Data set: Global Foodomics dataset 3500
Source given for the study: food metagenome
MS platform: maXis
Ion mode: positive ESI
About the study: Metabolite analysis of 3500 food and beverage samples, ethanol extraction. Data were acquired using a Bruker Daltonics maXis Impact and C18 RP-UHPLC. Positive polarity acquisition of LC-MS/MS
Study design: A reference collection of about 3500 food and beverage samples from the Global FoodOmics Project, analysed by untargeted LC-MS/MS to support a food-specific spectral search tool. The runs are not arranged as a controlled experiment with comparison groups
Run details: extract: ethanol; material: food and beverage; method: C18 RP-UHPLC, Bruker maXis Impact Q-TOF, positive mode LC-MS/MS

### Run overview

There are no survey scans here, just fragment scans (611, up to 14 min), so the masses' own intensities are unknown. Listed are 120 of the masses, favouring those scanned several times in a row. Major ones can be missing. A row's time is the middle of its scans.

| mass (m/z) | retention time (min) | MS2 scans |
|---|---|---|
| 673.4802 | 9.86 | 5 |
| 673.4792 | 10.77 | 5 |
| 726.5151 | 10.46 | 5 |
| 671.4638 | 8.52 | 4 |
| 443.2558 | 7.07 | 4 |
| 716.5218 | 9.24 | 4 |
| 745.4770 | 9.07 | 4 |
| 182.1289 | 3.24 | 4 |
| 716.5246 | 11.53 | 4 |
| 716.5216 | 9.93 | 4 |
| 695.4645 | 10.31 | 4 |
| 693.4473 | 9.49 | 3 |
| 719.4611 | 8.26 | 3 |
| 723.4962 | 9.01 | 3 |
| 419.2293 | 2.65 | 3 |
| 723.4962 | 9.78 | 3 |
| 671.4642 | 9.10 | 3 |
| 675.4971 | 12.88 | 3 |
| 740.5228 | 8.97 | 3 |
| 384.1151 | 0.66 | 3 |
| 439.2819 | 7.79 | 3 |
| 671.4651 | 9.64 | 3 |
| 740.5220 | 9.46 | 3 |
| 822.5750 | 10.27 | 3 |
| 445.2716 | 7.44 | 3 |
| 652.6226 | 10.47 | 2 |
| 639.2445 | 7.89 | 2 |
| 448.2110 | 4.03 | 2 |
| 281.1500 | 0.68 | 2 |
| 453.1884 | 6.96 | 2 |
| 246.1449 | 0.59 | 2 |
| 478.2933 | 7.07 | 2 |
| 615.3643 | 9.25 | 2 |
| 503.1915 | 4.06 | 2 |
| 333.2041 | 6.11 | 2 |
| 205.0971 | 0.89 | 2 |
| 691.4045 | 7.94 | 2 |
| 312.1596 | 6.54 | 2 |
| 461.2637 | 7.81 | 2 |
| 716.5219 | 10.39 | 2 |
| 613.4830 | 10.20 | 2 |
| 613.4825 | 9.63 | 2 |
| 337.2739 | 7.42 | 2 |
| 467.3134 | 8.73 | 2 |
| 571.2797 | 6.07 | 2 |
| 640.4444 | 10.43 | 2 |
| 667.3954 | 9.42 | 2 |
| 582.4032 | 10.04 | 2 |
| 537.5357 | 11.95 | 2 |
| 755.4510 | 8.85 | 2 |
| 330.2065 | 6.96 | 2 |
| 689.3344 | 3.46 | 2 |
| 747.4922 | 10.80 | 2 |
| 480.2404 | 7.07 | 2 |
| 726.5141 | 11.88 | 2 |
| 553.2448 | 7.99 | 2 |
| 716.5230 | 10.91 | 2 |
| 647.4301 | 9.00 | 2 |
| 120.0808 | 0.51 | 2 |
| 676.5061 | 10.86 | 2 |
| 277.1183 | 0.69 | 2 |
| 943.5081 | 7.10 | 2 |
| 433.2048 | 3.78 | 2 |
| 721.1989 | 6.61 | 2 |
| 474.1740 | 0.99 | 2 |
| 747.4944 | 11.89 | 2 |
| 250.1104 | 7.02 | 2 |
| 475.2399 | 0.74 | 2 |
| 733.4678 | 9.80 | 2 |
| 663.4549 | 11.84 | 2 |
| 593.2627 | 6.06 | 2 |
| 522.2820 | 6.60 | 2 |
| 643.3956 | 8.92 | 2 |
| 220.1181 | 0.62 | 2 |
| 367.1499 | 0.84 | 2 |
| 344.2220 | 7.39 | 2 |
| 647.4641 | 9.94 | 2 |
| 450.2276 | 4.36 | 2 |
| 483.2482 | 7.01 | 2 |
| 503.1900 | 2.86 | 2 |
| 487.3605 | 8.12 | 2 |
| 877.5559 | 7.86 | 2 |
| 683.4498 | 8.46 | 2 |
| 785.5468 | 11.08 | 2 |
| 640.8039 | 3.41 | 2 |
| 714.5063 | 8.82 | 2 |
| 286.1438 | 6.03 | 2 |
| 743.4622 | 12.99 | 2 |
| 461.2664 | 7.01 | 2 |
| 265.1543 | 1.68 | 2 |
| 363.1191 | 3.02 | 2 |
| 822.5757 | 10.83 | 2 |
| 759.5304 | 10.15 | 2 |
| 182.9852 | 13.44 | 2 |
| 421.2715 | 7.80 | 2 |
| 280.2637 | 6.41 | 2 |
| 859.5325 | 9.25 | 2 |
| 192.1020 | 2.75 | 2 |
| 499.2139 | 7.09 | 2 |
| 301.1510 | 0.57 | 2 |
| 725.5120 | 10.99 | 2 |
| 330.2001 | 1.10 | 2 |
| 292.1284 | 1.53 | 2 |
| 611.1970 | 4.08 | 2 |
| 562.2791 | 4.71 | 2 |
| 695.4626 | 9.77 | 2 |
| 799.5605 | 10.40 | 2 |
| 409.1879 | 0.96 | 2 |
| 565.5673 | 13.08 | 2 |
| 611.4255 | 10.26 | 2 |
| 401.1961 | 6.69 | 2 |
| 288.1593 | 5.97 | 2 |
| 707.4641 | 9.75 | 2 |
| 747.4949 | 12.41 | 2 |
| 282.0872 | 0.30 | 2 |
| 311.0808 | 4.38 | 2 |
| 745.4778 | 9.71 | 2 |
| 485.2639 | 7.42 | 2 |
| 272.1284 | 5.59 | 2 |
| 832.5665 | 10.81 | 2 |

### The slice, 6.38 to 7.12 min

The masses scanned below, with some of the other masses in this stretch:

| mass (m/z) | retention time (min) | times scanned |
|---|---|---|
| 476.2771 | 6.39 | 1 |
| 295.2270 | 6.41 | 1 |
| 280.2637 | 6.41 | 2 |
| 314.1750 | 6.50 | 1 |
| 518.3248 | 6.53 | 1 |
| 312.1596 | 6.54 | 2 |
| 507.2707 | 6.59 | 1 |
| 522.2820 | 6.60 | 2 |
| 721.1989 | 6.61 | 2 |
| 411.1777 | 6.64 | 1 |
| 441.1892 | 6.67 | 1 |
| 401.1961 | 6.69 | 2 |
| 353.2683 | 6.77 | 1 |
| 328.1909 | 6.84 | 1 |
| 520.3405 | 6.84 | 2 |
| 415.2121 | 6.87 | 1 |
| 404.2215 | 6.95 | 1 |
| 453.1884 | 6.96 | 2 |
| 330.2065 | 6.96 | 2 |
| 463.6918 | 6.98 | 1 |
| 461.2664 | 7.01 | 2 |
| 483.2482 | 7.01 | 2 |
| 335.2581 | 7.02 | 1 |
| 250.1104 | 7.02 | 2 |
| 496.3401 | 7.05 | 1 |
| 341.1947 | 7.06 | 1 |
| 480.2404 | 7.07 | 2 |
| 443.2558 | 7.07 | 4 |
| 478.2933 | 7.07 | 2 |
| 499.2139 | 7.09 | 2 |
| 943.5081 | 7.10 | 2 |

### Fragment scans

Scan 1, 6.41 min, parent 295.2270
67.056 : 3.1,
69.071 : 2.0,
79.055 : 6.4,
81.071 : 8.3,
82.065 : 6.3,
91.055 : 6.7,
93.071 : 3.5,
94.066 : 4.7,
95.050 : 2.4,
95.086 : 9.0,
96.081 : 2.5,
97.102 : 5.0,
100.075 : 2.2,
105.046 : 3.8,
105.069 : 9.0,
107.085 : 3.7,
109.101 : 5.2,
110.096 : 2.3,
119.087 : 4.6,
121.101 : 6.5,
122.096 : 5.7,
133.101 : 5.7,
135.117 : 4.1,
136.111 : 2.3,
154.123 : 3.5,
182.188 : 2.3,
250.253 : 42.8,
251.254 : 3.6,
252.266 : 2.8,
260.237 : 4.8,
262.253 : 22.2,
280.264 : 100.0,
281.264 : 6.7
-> Ion formula C18H31O3+; adduct and structure open. This scan alone may not settle the call. Some main peaks are unassigned, so the spectrum may be mixed.

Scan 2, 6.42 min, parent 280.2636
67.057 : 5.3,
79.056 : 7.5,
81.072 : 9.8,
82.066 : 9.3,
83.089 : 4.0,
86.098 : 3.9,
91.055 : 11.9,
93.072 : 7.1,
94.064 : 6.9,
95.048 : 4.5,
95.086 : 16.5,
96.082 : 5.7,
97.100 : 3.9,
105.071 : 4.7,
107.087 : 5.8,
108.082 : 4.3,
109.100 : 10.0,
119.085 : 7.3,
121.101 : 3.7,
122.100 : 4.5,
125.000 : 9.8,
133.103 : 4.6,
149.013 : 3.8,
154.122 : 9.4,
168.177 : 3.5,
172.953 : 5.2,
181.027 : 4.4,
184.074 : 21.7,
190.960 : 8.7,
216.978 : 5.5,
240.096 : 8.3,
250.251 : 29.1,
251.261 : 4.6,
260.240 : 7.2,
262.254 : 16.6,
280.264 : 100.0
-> Neutral losses: H2O to 262.254. Small ions: 121.101 C9H13+. Formula: undetermined. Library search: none.

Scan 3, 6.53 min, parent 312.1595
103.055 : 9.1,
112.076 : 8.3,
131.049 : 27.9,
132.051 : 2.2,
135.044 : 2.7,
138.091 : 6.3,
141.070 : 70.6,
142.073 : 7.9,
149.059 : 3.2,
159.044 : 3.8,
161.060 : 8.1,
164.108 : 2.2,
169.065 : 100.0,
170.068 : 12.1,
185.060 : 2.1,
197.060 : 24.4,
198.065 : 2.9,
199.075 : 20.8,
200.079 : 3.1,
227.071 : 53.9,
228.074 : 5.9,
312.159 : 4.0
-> Ion formula C19H22NO3+; adduct and structure open. Class: Benzodioxoles.
Peaks:
- 103.055 = C8H7+
- 112.076 = C6H10NO+
- 131.049 = C9H7O+ loss of C10H15NO2
- 138.091 = C8H12NO+ loss of C11H10O2
- 141.070 = C11H9+ loss of C8H13NO3
- 161.060 = C10H9O2+ loss of C9H13NO
- 169.065 = C12H9O+ loss of C7H13NO2
- 197.060 = C13H9O2+ loss of C6H13NO
- 199.075 = C13H11O2+ loss of C6H11NO
- 227.071 = C14H11O3+ loss of C5H11N
- 312.159 = C19H22NO3+ precursor

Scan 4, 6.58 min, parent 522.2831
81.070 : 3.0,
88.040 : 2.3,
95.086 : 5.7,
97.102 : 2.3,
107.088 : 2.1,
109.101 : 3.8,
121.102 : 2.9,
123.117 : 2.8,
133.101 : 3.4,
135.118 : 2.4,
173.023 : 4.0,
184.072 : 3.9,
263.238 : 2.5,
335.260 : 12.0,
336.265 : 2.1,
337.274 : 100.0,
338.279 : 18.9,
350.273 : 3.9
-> Ion formula C24H45NO9P+; adduct and structure open. Class: Glycerophospholipids.
Peaks:
- 95.086 = C7H11+
- 337.274 = C21H37O3+ loss of C3H8NO6P

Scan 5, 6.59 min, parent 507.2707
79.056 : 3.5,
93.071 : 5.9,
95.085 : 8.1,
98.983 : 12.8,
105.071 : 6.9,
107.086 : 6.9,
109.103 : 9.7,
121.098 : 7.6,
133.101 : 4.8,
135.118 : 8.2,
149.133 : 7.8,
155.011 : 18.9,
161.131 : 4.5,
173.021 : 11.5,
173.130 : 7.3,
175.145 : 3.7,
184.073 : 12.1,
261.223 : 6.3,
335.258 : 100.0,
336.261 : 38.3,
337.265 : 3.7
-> Probably LPG 18:3, C24H43O9P, as [M+H]+.
Peaks:
- 93.071 = C7H9+
- 95.085 = C7H11+
- 98.983 = H4O4P+
- 107.086 = C8H11+
- 133.101 = C10H13+
- 135.118 = C10H15+
- 149.133 = C11H17+
- 155.011 = C3H8O5P+
- 173.021 = C3H10O6P+
- 261.223 = C18H29O+
- 335.258 = C21H35O3+ loss of C3H9O6P

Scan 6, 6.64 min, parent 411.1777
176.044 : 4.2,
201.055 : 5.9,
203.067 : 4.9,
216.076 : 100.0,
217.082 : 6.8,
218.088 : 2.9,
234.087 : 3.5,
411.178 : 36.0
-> Likely formula C22H28O6 ([M+Na]+, ion C22H28NaO6+).
Peaks:
- 201.055 = C12H9O3+
- 216.076 = C11H13NaO3+•
- 411.178 = C22H28NaO6+ precursor

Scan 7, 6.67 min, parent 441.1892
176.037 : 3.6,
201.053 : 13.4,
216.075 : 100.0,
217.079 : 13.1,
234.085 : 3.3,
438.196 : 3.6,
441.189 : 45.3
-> [M+Na]+ of C23H30O7; best candidate, uncertain: C=CCc1cc(OC)c(OC(C)C(O)c2cc(OC)c(OC)c(OC)c2)c(OC)c1.

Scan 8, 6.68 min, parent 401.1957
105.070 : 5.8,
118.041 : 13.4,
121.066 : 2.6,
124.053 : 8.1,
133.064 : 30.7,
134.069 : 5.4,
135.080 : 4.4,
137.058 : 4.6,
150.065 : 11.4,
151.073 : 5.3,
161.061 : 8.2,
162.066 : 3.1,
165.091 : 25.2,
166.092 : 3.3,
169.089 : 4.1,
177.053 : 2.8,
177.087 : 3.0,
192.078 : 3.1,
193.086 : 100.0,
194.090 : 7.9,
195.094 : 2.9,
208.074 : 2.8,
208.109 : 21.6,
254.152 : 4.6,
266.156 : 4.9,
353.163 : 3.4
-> Neutral formula C23H30O7 ([M+H-H2O]+); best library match 2-(4-Allyl-2,6-dimethoxyphenoxy)-1-(3,4,5-trimethoxyphenyl)-1-propanol, SMILES C=CCc1cc(OC)c(OC(C)C(O)c2cc(OC)c(OC)c(OC)c2)c(OC)c1. (Lignans, neolignans and related compounds).
Peaks:
- 105.070 = C8H9+
- 118.041 = C8H6O+•
- 133.064 = C9H9O+
- 165.091 = C10H13O2+
- 193.086 = C11H13O3+ (*Oc1c(OC)cc(CC=C)cc1OC)
- 208.109 = C12H16O3+•

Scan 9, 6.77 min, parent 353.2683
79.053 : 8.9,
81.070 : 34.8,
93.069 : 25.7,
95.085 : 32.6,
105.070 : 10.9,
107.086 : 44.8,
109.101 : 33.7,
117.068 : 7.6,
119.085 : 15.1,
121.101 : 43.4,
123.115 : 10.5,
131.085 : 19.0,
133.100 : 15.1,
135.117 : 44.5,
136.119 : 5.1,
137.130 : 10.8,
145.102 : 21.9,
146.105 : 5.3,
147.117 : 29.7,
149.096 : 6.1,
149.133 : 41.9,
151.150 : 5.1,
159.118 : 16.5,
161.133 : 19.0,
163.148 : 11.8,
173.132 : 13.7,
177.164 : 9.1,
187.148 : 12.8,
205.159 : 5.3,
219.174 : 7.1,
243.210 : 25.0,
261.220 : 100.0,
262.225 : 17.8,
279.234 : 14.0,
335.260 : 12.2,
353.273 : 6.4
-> Ion formula C21H37O4+; adduct and structure open. Class: Fatty Acyls.
Peaks:
- 81.070 = C6H9+
- 93.069 = C7H9+
- 95.085 = C7H11+
- 105.070 = C8H9+
- 107.086 = C8H11+
- 109.101 = C8H13+
- 119.085 = C9H11+
- 121.101 = C9H13+
- 131.085 = C10H11+
- 135.117 = C10H15+
- 147.117 = C11H15+
- 149.096 = C10H13O+
- 149.133 = C11H17+
- 159.118 = C12H15+
- 161.133 = C12H17+ loss of C9H20O4
- 163.148 = C12H19+ loss of C9H18O4
- 177.164 = C13H21+ loss of C8H16O4
- 187.148 = C14H19+
- 205.159 = C14H21O+ loss of C7H16O3
- 219.174 = C15H23O+ loss of C6H14O3
- 243.210 = C18H27+
- 353.273 = C21H37O4+ precursor

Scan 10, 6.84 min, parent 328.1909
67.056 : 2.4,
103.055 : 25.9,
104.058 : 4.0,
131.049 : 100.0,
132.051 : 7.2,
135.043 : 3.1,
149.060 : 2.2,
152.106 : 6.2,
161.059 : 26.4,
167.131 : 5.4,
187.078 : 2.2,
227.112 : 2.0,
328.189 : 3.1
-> Ion formula C20H26NO3+; adduct and structure open. Class: Benzodioxoles. This scan alone may not settle the call.
Peaks:
- 103.055 = C8H7+
- 131.049 = C9H7O+ loss of C11H19NO2
- 152.106 = C9H14NO+ loss of C11H12O2
- 161.059 = C10H9O2+ loss of C10H17NO
- 328.189 = C20H26NO3+ precursor

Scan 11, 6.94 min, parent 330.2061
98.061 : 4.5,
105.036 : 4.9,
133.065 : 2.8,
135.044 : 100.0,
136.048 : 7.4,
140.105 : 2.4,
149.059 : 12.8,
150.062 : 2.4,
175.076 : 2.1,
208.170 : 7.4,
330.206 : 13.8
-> Ion formula C20H28NO3+; adduct and structure open. Class: Benzodioxoles.
Peaks:
- 98.061 = C5H8NO+
- 135.044 = C8H7O2+ loss of C12H21NO
- 149.059 = C9H9O2+ loss of C11H19NO
- 208.170 = C13H22NO+ loss of C7H6O2
- 330.206 = C20H28NO3+ precursor

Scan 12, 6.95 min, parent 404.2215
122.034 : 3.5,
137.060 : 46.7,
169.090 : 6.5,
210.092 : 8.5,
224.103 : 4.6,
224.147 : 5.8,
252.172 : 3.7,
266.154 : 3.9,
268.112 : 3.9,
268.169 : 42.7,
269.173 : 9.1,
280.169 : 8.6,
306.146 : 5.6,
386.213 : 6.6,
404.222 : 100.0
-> Best ion formula, uncertain: C26H30NO3+.
Peaks:
- 137.060 = C8H9O2+
- 210.092 = C14H12NO+ loss of C12H18O2
- 266.154 = C18H20NO+ loss of C8H10O2
- 268.169 = C18H22NO+ loss of C8H8O2
- 280.169 = C19H22NO+ loss of C7H8O2
- 386.213 = C26H28NO2+ loss of H2O
- 404.222 = C26H30NO3+ precursor

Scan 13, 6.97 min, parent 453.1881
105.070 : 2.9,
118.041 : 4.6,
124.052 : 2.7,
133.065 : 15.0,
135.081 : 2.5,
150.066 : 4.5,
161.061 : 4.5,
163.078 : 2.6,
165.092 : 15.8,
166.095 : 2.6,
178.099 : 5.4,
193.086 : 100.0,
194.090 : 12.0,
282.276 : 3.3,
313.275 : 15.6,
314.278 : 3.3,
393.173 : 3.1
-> [M+Na]+ of C24H30O7; best candidate, uncertain: C=CCc1cc(OC)c(OC(C)C(OC(C)=O)c2ccc(OC)c(OC)c2)c(OC)c1. Class: Benzene and substituted derivatives.
Structure candidates for C24H30O7 [M+Na]+, most likely first:
- C=CCc1cc(OC)c(OC(C)C(OC(C)=O)c2ccc(OC)c(OC)c2)c(OC)c1: 53%
- C=CCc1ccc(OC)c(OC(C)C(OC(C)=O)c2ccc(OC)c(OC)c2)c1OC: 10%
- none of these: 37%
Peaks:
- 133.065 = C9H9O+
- 165.092 = C10H13O2+
- 193.086 = C11H13O3+

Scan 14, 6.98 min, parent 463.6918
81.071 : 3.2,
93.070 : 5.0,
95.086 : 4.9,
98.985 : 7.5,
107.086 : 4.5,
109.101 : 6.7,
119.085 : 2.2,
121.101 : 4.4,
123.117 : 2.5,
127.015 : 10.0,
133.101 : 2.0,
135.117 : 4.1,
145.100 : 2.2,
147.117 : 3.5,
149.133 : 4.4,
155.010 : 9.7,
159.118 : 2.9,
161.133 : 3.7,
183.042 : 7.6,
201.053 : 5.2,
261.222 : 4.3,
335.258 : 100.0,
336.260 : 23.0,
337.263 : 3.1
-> Small ions: 109.101 C8H13+, 93.070 C7H9+. Formula: undetermined. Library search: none.

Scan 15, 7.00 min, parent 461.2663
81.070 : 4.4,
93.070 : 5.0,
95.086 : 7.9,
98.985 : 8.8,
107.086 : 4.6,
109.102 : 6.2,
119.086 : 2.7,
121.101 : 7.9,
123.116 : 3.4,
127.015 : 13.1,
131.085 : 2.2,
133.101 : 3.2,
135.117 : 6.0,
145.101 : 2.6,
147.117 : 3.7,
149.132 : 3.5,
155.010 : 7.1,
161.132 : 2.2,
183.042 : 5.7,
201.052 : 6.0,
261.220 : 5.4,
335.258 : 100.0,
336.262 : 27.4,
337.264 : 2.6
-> Likely formula C23H41O7P ([M+H]+, ion C23H42O7P+). Class: Glycerophospholipids.
Structure candidates for C23H41O7P [M+H]+, most likely first:
- CCC=CCC=CCC=CCCCCCCCC(=O)OCC(O)COP(=O)(O)OCC: 44%
- CCC=CCC=CCC=CCCCCCCCC(=O)OC(CO)COP(=O)(O)OCC (in silico): 4%
- none of these: 52%
Peaks:
- 81.070 = C6H9+
- 93.070 = C7H9+
- 95.086 = C7H11+
- 98.985 = H4O4P+
- 107.086 = C8H11+
- 109.102 = C8H13+
- 121.101 = C9H13+
- 127.015 = C2H8O4P+
- 135.117 = C10H15+
- 155.010 = C3H8O5P+
- 183.042 = C5H12O5P+
- 201.052 = C5H14O6P+
- 335.258 = C21H35O3+ loss of C2H7O4P

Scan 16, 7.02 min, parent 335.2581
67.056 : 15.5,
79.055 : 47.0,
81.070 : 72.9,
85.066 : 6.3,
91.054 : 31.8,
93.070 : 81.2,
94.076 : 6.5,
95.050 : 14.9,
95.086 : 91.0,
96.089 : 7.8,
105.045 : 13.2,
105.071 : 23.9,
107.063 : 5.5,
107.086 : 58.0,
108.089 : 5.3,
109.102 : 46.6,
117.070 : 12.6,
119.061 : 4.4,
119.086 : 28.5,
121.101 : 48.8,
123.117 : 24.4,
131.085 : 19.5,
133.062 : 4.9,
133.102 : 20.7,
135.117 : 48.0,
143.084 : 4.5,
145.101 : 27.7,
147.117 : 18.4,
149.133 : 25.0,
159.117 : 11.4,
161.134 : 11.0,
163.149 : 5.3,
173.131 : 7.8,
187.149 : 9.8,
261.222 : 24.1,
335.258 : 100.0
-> Ion formula C21H35O3+; adduct and structure open.
Peaks:
- 79.055 = C6H7+
- 81.070 = C6H9+
- 91.054 = C7H7+
- 93.070 = C7H9+
- 95.050 = C6H7O+
- 95.086 = C7H11+
- 105.071 = C8H9+
- 107.086 = C8H11+
- 109.102 = C8H13+
- 117.070 = C9H9+
- 119.086 = C9H11+
- 121.101 = C9H13+
- 123.117 = C9H15+
- 131.085 = C10H11+
- 133.102 = C10H13+
- 135.117 = C10H15+
- 145.101 = C11H13+ loss of C10H22O3
- 147.117 = C11H15+ loss of C10H20O3
- 149.133 = C11H17+ loss of C10H18O3
- 159.117 = C12H15+ loss of C9H20O3
- 163.149 = C12H19+ loss of C9H16O3
- 187.149 = C14H19+ loss of C7H16O3
- 261.222 = C18H29O+ loss of C3H6O2
- 335.258 = C21H35O3+ precursor

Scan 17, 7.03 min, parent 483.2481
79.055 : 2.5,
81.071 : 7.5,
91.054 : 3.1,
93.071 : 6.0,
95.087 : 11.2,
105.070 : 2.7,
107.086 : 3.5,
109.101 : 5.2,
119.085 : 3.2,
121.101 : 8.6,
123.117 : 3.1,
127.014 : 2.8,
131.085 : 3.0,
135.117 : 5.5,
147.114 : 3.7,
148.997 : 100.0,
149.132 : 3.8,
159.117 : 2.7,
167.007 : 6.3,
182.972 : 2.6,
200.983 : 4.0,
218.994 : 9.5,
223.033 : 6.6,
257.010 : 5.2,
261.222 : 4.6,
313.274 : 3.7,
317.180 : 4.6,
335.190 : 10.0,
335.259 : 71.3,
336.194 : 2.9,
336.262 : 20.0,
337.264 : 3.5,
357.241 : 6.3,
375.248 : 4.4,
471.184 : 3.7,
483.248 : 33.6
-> Comes out with scan 15, and together they fit one molecule, C23H41O7P, as [M+H]+ there and [M+Na]+ here. That would make the ion C23H41NaO7P+.
Structure candidates for C23H41O7P [M+Na]+, most likely first:
- CCC=CCC=CCC=CCCCCCCCC(=O)OCC(O)COP(=O)(O)OCC: 43%
- CCC=CCC=CCC=CCCCCCCCC(=O)OC(CO)COP(=O)(O)OCC (in silico): 3%
- none of these: 54%
Peaks:
- 81.071 = C6H9+
- 93.071 = C7H9+
- 95.087 = C7H11+
- 109.101 = C8H13+
- 121.101 = C9H13+
- 135.117 = C10H15+
- 148.997 = C2H7NaO4P+
- 261.222 = C18H29O+
- 335.259 = C21H35O3+ loss of C2H6NaO4P
- 483.248 = C23H41NaO7P+ precursor

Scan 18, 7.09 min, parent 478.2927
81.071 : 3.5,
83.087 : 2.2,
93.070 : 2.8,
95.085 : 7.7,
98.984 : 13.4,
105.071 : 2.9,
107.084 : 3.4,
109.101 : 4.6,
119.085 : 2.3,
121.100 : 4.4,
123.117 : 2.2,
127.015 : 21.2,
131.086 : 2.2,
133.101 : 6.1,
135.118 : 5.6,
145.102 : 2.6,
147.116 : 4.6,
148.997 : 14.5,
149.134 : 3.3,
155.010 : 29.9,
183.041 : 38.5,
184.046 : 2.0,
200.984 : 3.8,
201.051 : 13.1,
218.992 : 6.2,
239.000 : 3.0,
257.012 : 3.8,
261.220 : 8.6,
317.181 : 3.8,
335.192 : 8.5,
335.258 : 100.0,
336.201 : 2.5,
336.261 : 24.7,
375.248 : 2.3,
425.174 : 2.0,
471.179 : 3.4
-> Elutes with scan 15, and the two masses fit one molecule, C23H41O7P, as [M+H]+ there and [M+NH4]+ here. Tentatively CCC=CCC=CCC=CCCCCCCCC(=O)OCC(O)COP(=O)(O)OCC or a related isomer (C23H41O7P, [M+NH4]+).
Peaks:
- 95.085 = C7H11+
- 98.984 = H4O4P+
- 109.101 = C8H13+
- 127.015 = C2H8O4P+
- 133.101 = C10H13+
- 135.118 = C10H15+
- 147.116 = C11H15+
- 155.010 = C3H8O5P+
- 183.041 = C5H12O5P+
- 335.258 = C21H35O3+

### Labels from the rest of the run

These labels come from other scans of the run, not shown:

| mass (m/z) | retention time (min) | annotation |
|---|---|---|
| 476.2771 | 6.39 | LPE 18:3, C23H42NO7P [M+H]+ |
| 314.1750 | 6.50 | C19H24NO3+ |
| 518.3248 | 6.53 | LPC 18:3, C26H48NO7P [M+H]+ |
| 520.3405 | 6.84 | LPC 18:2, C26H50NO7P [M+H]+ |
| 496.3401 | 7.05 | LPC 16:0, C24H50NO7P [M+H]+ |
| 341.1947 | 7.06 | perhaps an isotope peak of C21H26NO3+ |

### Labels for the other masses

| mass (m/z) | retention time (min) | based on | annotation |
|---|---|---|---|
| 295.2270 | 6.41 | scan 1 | probably C18H31O3+ (the spectrum may be mixed) |
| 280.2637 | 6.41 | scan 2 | unknown |
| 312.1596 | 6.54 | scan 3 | C19H22NO3+ |
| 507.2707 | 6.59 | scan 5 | likely LPG 18:3, C24H43O9P [M+H]+ |
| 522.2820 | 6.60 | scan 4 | C24H45NO9P+ |
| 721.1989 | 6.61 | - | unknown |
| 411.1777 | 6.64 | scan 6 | probably C22H28O6 [M+Na]+ |
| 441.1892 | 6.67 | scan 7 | tentatively C=CCc1cc(OC)c(OC(C)C(O)c2cc(OC)c(OC)c(OC)c2)c(OC)c1, C23H30O7 [M+Na]+ |
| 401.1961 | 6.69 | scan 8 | putatively 2-(4-Allyl-2,6-dimethoxyphenoxy)-1-(3,4,5-trimethoxyphenyl)-1-propanol, C23H30O7 [M+H-H2O]+ |
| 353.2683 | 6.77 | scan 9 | C21H37O4+ |
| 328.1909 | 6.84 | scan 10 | probably C20H26NO3+ |
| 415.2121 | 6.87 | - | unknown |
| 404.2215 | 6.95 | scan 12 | tentatively C26H30NO3+ |
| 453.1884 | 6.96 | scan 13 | tentatively C=CCc1cc(OC)c(OC(C)C(OC(C)=O)c2ccc(OC)c(OC)c2)c(OC)c1, C24H30O7 [M+Na]+ |
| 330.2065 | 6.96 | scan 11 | C20H28NO3+ |
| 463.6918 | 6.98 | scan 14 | unknown |
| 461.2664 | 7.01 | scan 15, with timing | probably [M+H]+ of the molecule that gives 478.2933 (tentatively CCC=CCC=CCC=CCCCCCCCC(=O)OCC(O)COP(=O)(O)OCC or an isomer) |
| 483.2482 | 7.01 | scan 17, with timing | probably [M+Na]+ of the molecule that gives 478.2933 (tentatively CCC=CCC=CCC=CCCCCCCCC(=O)OCC(O)COP(=O)(O)OCC or an isomer) |
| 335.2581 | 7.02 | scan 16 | C21H35O3+ |
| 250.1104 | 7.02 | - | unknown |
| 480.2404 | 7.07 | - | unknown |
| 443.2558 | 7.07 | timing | probably [M+H-H2O]+ of the molecule that gives 478.2933 (tentatively CCC=CCC=CCC=CCCCCCCCC(=O)OCC(O)COP(=O)(O)OCC or an isomer) |
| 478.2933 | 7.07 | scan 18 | tentatively CCC=CCC=CCC=CCCCCCCCC(=O)OCC(O)COP(=O)(O)OCC or an isomer, C23H41O7P [M+NH4]+ |
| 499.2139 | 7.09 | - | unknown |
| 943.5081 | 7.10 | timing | probably [2M+Na]+ of the molecule that gives 478.2933 (tentatively CCC=CCC=CCC=CCCCCCCCC(=O)OCC(O)COP(=O)(O)OCC or an isomer) |

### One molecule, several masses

- At 7.07 min, 5 masses probably come from one molecule, tentatively CCC=CCC=CCC=CCCCCCCCC(=O)OCC(O)COP(=O)(O)OCC or an isomer (C23H41O7P): 478.2933 [M+NH4]+, 461.2664 [M+H]+, 483.2482 [M+Na]+, 443.2558 [M+H-H2O]+ and 943.5081 [2M+Na]+.